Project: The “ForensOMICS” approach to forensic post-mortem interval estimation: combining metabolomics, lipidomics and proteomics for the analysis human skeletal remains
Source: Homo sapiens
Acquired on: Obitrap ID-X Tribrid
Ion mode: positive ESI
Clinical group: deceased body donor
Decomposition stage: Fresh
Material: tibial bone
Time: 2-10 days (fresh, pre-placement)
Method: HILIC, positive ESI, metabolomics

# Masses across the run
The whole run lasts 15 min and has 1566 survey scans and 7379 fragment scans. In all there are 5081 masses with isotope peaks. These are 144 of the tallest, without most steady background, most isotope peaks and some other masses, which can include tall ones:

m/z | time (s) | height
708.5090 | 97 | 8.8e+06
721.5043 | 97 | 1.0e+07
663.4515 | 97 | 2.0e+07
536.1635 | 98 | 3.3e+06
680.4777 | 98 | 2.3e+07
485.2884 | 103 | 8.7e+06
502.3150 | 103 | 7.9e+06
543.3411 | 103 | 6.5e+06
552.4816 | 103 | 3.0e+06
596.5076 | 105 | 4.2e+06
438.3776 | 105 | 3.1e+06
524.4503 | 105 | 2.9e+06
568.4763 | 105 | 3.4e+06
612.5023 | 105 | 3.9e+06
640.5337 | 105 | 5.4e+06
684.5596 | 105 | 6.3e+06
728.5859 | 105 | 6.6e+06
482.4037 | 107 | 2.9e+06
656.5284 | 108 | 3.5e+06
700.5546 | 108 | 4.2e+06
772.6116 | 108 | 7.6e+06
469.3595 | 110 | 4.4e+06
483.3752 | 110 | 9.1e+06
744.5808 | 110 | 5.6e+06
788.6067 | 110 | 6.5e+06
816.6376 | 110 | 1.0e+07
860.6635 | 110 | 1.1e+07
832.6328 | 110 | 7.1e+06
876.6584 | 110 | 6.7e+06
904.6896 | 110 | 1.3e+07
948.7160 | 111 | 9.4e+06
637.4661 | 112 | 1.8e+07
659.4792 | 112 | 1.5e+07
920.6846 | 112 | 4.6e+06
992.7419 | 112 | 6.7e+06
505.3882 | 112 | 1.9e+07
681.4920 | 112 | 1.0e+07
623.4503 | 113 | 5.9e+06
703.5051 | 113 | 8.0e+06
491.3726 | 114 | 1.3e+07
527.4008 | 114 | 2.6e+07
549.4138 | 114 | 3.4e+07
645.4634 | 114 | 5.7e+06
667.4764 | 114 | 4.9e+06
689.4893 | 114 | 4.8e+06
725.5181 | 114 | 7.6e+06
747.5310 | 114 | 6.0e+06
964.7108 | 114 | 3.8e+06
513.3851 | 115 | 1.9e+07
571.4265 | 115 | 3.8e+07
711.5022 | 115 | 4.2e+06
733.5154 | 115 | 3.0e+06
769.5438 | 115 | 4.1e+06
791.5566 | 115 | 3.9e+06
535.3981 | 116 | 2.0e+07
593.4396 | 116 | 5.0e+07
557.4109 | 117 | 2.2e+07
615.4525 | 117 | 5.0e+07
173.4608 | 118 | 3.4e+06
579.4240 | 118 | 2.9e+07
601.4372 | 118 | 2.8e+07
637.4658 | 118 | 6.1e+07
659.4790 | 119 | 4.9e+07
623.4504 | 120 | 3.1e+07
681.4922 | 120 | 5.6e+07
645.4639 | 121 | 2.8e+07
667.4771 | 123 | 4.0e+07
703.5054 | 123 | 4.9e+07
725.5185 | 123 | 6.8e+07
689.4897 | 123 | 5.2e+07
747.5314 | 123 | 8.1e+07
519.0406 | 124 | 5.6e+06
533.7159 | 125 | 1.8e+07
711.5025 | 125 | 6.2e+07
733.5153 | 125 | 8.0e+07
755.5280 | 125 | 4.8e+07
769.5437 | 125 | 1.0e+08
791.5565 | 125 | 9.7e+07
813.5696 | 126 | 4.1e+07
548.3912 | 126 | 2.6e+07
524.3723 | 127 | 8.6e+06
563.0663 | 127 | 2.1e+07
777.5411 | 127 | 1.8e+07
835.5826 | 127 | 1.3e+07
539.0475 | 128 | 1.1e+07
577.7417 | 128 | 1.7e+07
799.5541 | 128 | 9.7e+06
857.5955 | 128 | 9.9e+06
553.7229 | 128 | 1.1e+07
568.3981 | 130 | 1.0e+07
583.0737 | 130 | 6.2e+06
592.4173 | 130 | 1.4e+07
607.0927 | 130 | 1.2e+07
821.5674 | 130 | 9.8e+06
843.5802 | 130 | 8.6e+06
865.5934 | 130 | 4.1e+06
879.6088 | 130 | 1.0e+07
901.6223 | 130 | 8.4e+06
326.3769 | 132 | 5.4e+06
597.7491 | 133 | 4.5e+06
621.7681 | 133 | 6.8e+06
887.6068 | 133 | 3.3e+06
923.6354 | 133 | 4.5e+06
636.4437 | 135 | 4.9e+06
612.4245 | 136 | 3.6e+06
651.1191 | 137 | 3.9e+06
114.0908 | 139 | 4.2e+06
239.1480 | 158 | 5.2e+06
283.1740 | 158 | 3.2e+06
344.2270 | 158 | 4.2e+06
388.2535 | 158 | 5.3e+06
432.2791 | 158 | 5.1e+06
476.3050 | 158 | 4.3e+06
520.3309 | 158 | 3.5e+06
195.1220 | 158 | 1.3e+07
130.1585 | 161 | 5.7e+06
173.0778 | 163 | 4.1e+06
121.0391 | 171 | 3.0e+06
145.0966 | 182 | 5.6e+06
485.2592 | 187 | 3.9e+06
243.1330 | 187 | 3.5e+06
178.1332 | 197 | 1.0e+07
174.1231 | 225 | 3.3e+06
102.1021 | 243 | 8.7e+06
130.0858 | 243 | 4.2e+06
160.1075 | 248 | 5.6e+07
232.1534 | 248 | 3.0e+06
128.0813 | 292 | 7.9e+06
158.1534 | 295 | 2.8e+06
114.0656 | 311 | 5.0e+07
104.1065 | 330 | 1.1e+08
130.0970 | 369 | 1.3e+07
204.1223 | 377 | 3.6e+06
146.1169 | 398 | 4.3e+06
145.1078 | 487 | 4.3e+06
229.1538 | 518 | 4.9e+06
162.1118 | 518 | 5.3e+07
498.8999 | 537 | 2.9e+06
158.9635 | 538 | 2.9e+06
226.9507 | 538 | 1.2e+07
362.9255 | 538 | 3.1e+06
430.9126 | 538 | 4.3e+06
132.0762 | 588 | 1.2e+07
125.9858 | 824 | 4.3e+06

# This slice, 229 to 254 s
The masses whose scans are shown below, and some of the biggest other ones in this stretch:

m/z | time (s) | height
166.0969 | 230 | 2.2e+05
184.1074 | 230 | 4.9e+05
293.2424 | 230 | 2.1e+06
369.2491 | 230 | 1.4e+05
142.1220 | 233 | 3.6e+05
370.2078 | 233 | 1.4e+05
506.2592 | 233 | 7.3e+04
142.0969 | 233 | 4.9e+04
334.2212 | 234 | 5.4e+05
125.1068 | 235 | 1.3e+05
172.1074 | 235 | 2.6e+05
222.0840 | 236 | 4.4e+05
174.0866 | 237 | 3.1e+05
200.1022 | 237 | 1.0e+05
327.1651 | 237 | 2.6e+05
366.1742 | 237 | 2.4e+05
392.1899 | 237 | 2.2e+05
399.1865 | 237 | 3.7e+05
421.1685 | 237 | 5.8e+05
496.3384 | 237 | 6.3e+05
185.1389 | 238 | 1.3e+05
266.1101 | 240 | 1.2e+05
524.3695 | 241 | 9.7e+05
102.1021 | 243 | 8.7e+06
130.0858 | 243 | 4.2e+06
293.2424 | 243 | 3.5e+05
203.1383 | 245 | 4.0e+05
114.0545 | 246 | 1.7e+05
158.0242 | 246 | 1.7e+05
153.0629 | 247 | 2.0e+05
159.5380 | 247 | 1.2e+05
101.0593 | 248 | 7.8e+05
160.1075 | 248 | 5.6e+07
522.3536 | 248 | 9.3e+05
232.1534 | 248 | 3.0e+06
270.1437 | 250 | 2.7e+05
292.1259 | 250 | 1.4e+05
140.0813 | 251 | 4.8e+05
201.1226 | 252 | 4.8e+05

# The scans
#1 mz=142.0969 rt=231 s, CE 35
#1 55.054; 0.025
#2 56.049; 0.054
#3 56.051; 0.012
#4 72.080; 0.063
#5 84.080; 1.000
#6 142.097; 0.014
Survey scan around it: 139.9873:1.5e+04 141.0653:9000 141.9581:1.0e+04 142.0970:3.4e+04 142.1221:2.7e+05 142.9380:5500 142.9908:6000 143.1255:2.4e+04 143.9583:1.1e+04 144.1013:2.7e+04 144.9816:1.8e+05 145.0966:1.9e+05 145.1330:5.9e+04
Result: Ion C6H12N3O+, likely [M+H]+ of C6H11N3O; structure open. The spectrum may be mixed.
Candidates for C6H11N3O [M+H]+, with the chance of each: 0.04 2-amino-4-propan-2-yl-1,4-dihydroimidazol-5-one, CC(C)C1N=C(N)NC1=O; 0.03 2-amino-4-propyl-1,4-dihydroimidazol-5-one, CCCC1N=C(N)NC1=O; 0.03 4-amino-5-ethyl-5-methyl-1H-imidazol-2-one, CCC1(C)NC(=O)N=C1N; 0.03 2-amino-4-ethyl-4-methyl-1H-imidazol-5-one, CCC1(C)N=C(N)NC1=O; 0.87 not listed
Fragment ions: 56.049: C3H6N+ loss of C3H6N2O; 72.080: C4H10N+ loss of C2H2N2O; 84.080: C5H10N+ loss of CH2N2O; 142.097: precursor

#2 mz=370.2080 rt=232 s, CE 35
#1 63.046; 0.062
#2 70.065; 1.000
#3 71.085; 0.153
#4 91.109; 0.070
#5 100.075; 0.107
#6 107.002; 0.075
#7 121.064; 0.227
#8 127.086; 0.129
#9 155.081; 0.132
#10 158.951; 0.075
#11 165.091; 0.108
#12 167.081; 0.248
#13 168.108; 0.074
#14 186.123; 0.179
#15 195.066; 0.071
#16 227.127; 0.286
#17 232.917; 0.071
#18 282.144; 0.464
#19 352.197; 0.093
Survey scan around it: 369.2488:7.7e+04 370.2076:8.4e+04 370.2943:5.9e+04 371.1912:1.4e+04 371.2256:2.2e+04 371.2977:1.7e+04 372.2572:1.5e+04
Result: No confident match or formula.

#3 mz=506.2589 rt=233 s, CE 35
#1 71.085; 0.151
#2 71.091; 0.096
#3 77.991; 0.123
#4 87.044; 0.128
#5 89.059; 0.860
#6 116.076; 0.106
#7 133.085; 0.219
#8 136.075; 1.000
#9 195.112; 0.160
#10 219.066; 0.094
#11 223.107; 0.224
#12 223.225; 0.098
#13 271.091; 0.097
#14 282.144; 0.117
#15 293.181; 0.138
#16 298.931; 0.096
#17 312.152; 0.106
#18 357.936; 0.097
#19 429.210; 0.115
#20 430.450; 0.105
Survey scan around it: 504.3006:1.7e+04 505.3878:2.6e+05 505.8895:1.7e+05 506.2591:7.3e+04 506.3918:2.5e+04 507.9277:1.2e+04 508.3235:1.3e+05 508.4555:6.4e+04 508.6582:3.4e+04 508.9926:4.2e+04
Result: Ion formula probably C24H36N5O7+. The spectrum may be mixed.
Fragment ions: 71.085: C5H11+; 87.044: C4H7O2+; 136.075: C8H10NO+; 195.112: C10H15N2O2+; 219.066: C13H7N4+; 223.107: C11H15N2O3+; 271.091: C11H15N2O6+; 282.144: C13H20N3O4+; 429.210: C22H29N4O5+ loss of C2H7NO2

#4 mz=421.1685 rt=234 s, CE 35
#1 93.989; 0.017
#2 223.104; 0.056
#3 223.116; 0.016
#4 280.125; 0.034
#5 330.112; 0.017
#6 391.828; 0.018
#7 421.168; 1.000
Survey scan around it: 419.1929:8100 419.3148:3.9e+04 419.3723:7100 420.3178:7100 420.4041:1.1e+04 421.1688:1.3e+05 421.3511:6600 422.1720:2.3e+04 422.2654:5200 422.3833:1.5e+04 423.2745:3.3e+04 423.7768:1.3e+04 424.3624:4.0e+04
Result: Ion formula probably C17H26N4NaO7+. This ion alone may not settle the call.
Fragment ions: 93.989: C2HNNaO2+; 223.104: C9H16N2NaO3+; 280.125: C11H19N3NaO4+; 421.168: precursor

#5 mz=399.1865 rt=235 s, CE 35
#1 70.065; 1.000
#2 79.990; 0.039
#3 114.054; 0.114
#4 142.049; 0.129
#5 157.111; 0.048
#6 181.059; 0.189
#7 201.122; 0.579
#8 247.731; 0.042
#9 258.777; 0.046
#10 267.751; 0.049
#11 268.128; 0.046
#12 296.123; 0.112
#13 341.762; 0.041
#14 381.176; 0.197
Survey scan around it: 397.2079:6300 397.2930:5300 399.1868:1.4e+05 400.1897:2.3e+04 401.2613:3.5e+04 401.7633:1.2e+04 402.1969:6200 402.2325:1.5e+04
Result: Ion C17H27N4O7+, likely [M+H]+ of C17H26N4O7; structure open. Class: Polypeptides. A better scan would help confirm this.
Fragment ions: 70.065: C4H8N+; 114.054: C5H8NO2+; 142.049: C6H8NO3+; 181.059: C8H9N2O3+; 201.122: C9H17N2O3+; 268.128: C12H18N3O4+; 296.123: C13H18N3O5+; 381.176: C17H25N4O6+ loss of H2O

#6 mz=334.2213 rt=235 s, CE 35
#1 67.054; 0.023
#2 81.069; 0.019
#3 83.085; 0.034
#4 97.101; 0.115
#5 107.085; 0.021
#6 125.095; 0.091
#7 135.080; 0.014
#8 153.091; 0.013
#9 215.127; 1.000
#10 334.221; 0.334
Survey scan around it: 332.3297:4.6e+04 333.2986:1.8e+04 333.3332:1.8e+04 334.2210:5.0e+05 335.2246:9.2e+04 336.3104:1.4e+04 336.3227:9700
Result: Precursor ion composition C16H32NO6+; no structure assigned.
Fragment ions: 97.101: C7H13+; 125.095: C8H13O+; 215.127: C11H19O4+; 334.221: precursor

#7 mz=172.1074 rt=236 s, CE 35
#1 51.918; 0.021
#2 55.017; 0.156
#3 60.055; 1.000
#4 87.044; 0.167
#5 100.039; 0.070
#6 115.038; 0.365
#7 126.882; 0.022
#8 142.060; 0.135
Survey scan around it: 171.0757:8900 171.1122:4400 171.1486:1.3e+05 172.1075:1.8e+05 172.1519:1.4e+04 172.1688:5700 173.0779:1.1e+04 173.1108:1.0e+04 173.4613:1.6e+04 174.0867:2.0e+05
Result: Ion C7H14N3O2+, likely [M+H]+ of C7H13N3O2; structure open.
Fragment ions: 55.017: C3H3O+; 87.044: C4H7O2+ loss of C3H7N3; 100.039: C4H6NO2+ loss of C3H8N2; 142.060: C5H8N3O2+ loss of C2H6

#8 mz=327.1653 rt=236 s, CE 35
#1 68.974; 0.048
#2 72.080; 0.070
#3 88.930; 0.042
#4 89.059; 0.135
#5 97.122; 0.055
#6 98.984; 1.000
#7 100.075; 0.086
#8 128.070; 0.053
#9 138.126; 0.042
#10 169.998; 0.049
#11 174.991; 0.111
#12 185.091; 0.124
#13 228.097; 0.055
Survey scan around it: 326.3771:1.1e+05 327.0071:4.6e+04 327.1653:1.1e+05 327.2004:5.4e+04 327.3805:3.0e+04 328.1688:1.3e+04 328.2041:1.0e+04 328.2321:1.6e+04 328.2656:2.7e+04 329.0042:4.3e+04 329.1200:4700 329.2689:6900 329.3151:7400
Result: Ion formula probably C14H23N4O5+. This ion alone may not settle the call. Some main peaks are unassigned, so the spectrum may be mixed. The spectrum may be mixed.

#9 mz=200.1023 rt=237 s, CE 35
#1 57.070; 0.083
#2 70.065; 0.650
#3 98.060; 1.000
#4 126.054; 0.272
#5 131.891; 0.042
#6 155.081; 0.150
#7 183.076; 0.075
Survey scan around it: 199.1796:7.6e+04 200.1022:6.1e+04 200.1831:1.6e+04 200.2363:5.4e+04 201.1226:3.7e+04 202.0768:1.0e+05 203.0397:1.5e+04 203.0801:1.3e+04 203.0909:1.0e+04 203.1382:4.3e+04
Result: Tentatively N-(2-amino-2-oxoethyl)-1-formylpyrrolidine-2-carboxamide, NC(=O)CNC(=O)C1CCCN1C=O or a related isomer (C8H13N3O3, [M+H]+). Class: Carboxylic acids and derivatives. The spectrum may be mixed.
Fragment ions: 57.070: C4H9+; 70.065: C4H8N+; 98.060: C5H8NO+; 126.054: C6H8NO2+ loss of C2H6N2O; 155.081: C7H11N2O2+ loss of CH3NO; 183.076: C8H11N2O3+ loss of NH3

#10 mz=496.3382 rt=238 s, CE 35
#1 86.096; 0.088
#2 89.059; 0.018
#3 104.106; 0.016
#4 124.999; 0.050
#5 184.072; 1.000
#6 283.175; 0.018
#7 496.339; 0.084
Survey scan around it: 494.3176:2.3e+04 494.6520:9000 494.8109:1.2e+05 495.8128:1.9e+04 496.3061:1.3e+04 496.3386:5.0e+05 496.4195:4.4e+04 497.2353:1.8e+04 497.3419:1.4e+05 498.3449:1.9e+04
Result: The ion is C24H51NO7P+. Class: Glycerophospholipids.
Fragment ions: 86.096: C5H12N+; 124.999: C2H6O4P+; 184.072: C5H15NO4P+; 496.339: precursor

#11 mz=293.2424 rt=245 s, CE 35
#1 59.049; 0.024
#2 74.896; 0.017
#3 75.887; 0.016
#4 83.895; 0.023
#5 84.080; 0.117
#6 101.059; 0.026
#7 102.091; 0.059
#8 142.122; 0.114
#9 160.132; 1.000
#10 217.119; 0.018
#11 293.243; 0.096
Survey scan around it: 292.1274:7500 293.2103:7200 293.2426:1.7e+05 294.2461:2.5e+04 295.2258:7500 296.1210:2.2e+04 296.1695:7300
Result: [M+H]+, C14H32N2O4, CC(O)CN(CCN(CC(C)O)CC(C)O)CC(C)O, Edetol [level 2] Isomers are not excluded.
Fragment ions: 59.049: C3H7O+; 84.080: C5H10N+; 102.091: C5H12NO+; 142.122: C8H16NO+; 160.132: C8H18NO2+ from *CCN(CC(C)O)CC(C)O; 293.243: precursor

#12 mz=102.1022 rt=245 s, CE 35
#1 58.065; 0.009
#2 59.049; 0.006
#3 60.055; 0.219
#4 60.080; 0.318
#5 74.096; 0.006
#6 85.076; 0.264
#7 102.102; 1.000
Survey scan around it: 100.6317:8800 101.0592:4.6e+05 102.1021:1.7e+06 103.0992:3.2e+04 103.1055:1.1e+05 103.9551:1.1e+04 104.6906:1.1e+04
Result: The ion is C4H12N3+. Class: Organonitrogen compounds.
Fragment ions: 60.080: C3H10N+ loss of CH2N2; 85.076: C4H9N2+ loss of NH3; 102.102: precursor

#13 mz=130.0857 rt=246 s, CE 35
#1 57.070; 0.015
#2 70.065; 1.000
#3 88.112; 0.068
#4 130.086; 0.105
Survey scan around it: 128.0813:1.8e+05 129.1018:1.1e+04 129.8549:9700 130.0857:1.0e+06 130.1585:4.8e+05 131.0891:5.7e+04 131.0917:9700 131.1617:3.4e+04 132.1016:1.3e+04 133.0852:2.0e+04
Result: The ion is C6H12NO2+.
Candidates for C6H11NO2 [M+H]+, with the chance of each: 0.19 O=C(O)CC1CCCN1; 0.06 Methyl D-prolinate, COC(=O)C1CCCN1; 0.75 not listed
Fragment ions: 70.065: C4H8N+ loss of C2H4O2; 130.086: precursor

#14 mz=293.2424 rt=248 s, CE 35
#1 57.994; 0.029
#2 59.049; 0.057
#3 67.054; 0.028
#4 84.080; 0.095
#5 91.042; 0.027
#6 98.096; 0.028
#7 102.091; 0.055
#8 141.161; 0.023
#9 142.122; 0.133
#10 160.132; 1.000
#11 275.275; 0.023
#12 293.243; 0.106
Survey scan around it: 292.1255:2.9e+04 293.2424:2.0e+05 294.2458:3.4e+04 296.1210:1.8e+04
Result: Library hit: Edetol; C14H32N2O4; [M+H]+; CC(O)CN(CCN(CC(C)O)CC(C)O)CC(C)O.
Fragment ions: 59.049: C3H7O+; 84.080: C5H10N+; 102.091: C5H12NO+; 142.122: C8H16NO+; 160.132: C8H18NO2+ from *CCN(CC(C)O)CC(C)O; 293.243: precursor

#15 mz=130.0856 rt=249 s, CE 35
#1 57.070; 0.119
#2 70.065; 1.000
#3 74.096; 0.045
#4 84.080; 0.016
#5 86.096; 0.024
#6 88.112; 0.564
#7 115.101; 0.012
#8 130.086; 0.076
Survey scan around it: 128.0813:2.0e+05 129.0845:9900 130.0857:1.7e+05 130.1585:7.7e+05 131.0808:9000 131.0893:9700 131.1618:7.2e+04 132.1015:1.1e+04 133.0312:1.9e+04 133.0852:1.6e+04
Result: Ion C6H12NO2+, likely [M+H]+ of C6H11NO2; structure open.
Fragment ions: 57.070: C4H9+ loss of C2H3NO2; 70.065: C4H8N+ loss of C2H4O2; 74.096: C4H12N+ loss of C2O2; 130.086: precursor

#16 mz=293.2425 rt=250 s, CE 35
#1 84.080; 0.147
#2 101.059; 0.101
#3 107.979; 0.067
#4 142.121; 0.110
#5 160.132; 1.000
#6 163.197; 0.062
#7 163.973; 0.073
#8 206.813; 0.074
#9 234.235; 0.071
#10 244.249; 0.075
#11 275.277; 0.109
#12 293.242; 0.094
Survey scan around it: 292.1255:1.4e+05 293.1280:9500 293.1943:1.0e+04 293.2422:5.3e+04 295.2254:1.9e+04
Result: [M+H]+ of C14H32N2O4: Edetol, CC(O)CN(CCN(CC(C)O)CC(C)O)CC(C)O.
Candidates for C14H32N2O4 [M+H]+, with the chance of each: 0.91 Edetol, CC(O)CN(CCN(CC(C)O)CC(C)O)CC(C)O; 0.09 not listed
Fragment ions: 84.080: C5H10N+; 101.059: C5H9O2+; 142.121: C8H16NO+; 160.132: C8H18NO2+ from *CCN(CC(C)O)CC(C)O; 293.242: precursor

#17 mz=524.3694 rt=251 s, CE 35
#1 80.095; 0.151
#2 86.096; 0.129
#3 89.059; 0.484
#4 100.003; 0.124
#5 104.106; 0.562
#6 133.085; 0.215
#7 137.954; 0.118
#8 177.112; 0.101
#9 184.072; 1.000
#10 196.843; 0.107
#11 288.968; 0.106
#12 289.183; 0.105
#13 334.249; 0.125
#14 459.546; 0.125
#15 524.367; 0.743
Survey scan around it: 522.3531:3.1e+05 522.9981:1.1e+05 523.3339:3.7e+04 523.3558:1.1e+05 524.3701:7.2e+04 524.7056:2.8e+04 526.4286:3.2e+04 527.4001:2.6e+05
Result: lysophosphatidylcholine; LPC 18:0; C26H54NO7P; [M+H]+.
Fragment ions: 86.096: C5H12N+; 100.003: C3H2NO3+; 104.106: C5H14NO+; 184.072: C5H15NO4P+; 334.249: C17H37NO3P+; 524.367: precursor

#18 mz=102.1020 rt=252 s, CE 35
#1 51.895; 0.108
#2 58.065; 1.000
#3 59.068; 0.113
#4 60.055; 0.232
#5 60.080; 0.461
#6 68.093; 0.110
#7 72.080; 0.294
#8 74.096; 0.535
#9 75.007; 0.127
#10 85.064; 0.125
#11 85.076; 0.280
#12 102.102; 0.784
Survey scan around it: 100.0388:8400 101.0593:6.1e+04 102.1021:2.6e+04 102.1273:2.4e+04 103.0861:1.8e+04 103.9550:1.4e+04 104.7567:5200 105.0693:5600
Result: Ion C4H12N3+, likely [M+H]+ of C4H11N3; structure open. Class: Organonitrogen compounds.
Candidates for C4H11N3 [M+H]+, with the chance of each: 0.08 2-propylguanidine, CCCN=C(N)N; 0.04 N-amino-N'-propylmethanimidamide, CCCN=CNN; 0.88 not listed
Fragment ions: 58.065: C3H8N+ loss of CH4N2; 60.080: C3H10N+ loss of CH2N2; 85.076: C4H9N2+ loss of NH3; 102.102: precursor

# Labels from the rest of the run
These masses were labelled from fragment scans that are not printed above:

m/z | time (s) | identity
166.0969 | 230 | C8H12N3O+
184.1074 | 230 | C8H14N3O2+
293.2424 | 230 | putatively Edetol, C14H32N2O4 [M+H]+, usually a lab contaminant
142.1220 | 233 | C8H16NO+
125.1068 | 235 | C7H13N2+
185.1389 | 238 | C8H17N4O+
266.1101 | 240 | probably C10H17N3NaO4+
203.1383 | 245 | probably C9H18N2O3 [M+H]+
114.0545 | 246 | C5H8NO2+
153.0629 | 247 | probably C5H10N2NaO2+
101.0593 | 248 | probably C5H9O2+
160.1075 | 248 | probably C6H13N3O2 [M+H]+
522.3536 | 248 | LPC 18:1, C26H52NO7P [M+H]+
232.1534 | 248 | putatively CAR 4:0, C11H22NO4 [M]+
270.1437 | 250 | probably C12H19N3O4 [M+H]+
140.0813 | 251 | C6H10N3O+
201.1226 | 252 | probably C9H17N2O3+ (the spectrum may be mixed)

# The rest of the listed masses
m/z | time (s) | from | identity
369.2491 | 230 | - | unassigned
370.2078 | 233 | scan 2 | unassigned
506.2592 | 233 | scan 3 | tentatively C24H36N5O7+ (the spectrum may be mixed)
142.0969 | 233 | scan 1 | probably C6H11N3O [M+H]+ (the spectrum may be mixed)
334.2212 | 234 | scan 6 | C16H32NO6+
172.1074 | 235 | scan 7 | probably C7H13N3O2 [M+H]+
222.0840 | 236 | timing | probably [M+Na]+ of the molecule that gives 200.1022 (C8H13N3O3)
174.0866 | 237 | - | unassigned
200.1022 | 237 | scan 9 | tentatively N-(2-amino-2-oxoethyl)-1-formylpyrrolidine-2-carboxamide or an isomer, C8H13N3O3 [M+H]+ (the spectrum may be mixed)
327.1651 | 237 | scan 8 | tentatively C14H23N4O5+ (the spectrum may be mixed)
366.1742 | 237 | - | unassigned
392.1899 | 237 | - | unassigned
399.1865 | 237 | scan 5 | probably C17H26N4O7 [M+H]+
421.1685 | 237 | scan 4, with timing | probably [M+Na]+ of the molecule that gives 399.1865 (C17H26N4O7)
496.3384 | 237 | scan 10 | C24H51NO7P+
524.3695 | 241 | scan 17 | LPC 18:0, C26H54NO7P [M+H]+
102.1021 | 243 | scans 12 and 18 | probably C4H11N3 [M+H]+
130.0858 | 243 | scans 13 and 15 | probably C6H11NO2 [M+H]+
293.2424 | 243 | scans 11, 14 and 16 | putatively Edetol, C14H32N2O4 [M+H]+, usually a lab contaminant
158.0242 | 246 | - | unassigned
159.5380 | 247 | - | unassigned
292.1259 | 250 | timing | probably [M+Na]+ of the molecule that gives 270.1437 (C12H19N3O4)

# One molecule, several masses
- At 237 s, 2 masses probably come from one molecule, tentatively N-(2-amino-2-oxoethyl)-1-formylpyrrolidine-2-carboxamide or an isomer (C8H13N3O3): 200.1022 [M+H]+ and 222.0840 [M+Na]+.
- At 237 s, 2 masses probably come from one molecule, C17H26N4O7: 399.1865 [M+H]+ and 421.1685 [M+Na]+.
- At 250 s, 2 masses probably come from one molecule, C12H19N3O4: 270.1437 [M+H]+ and 292.1259 [M+Na]+.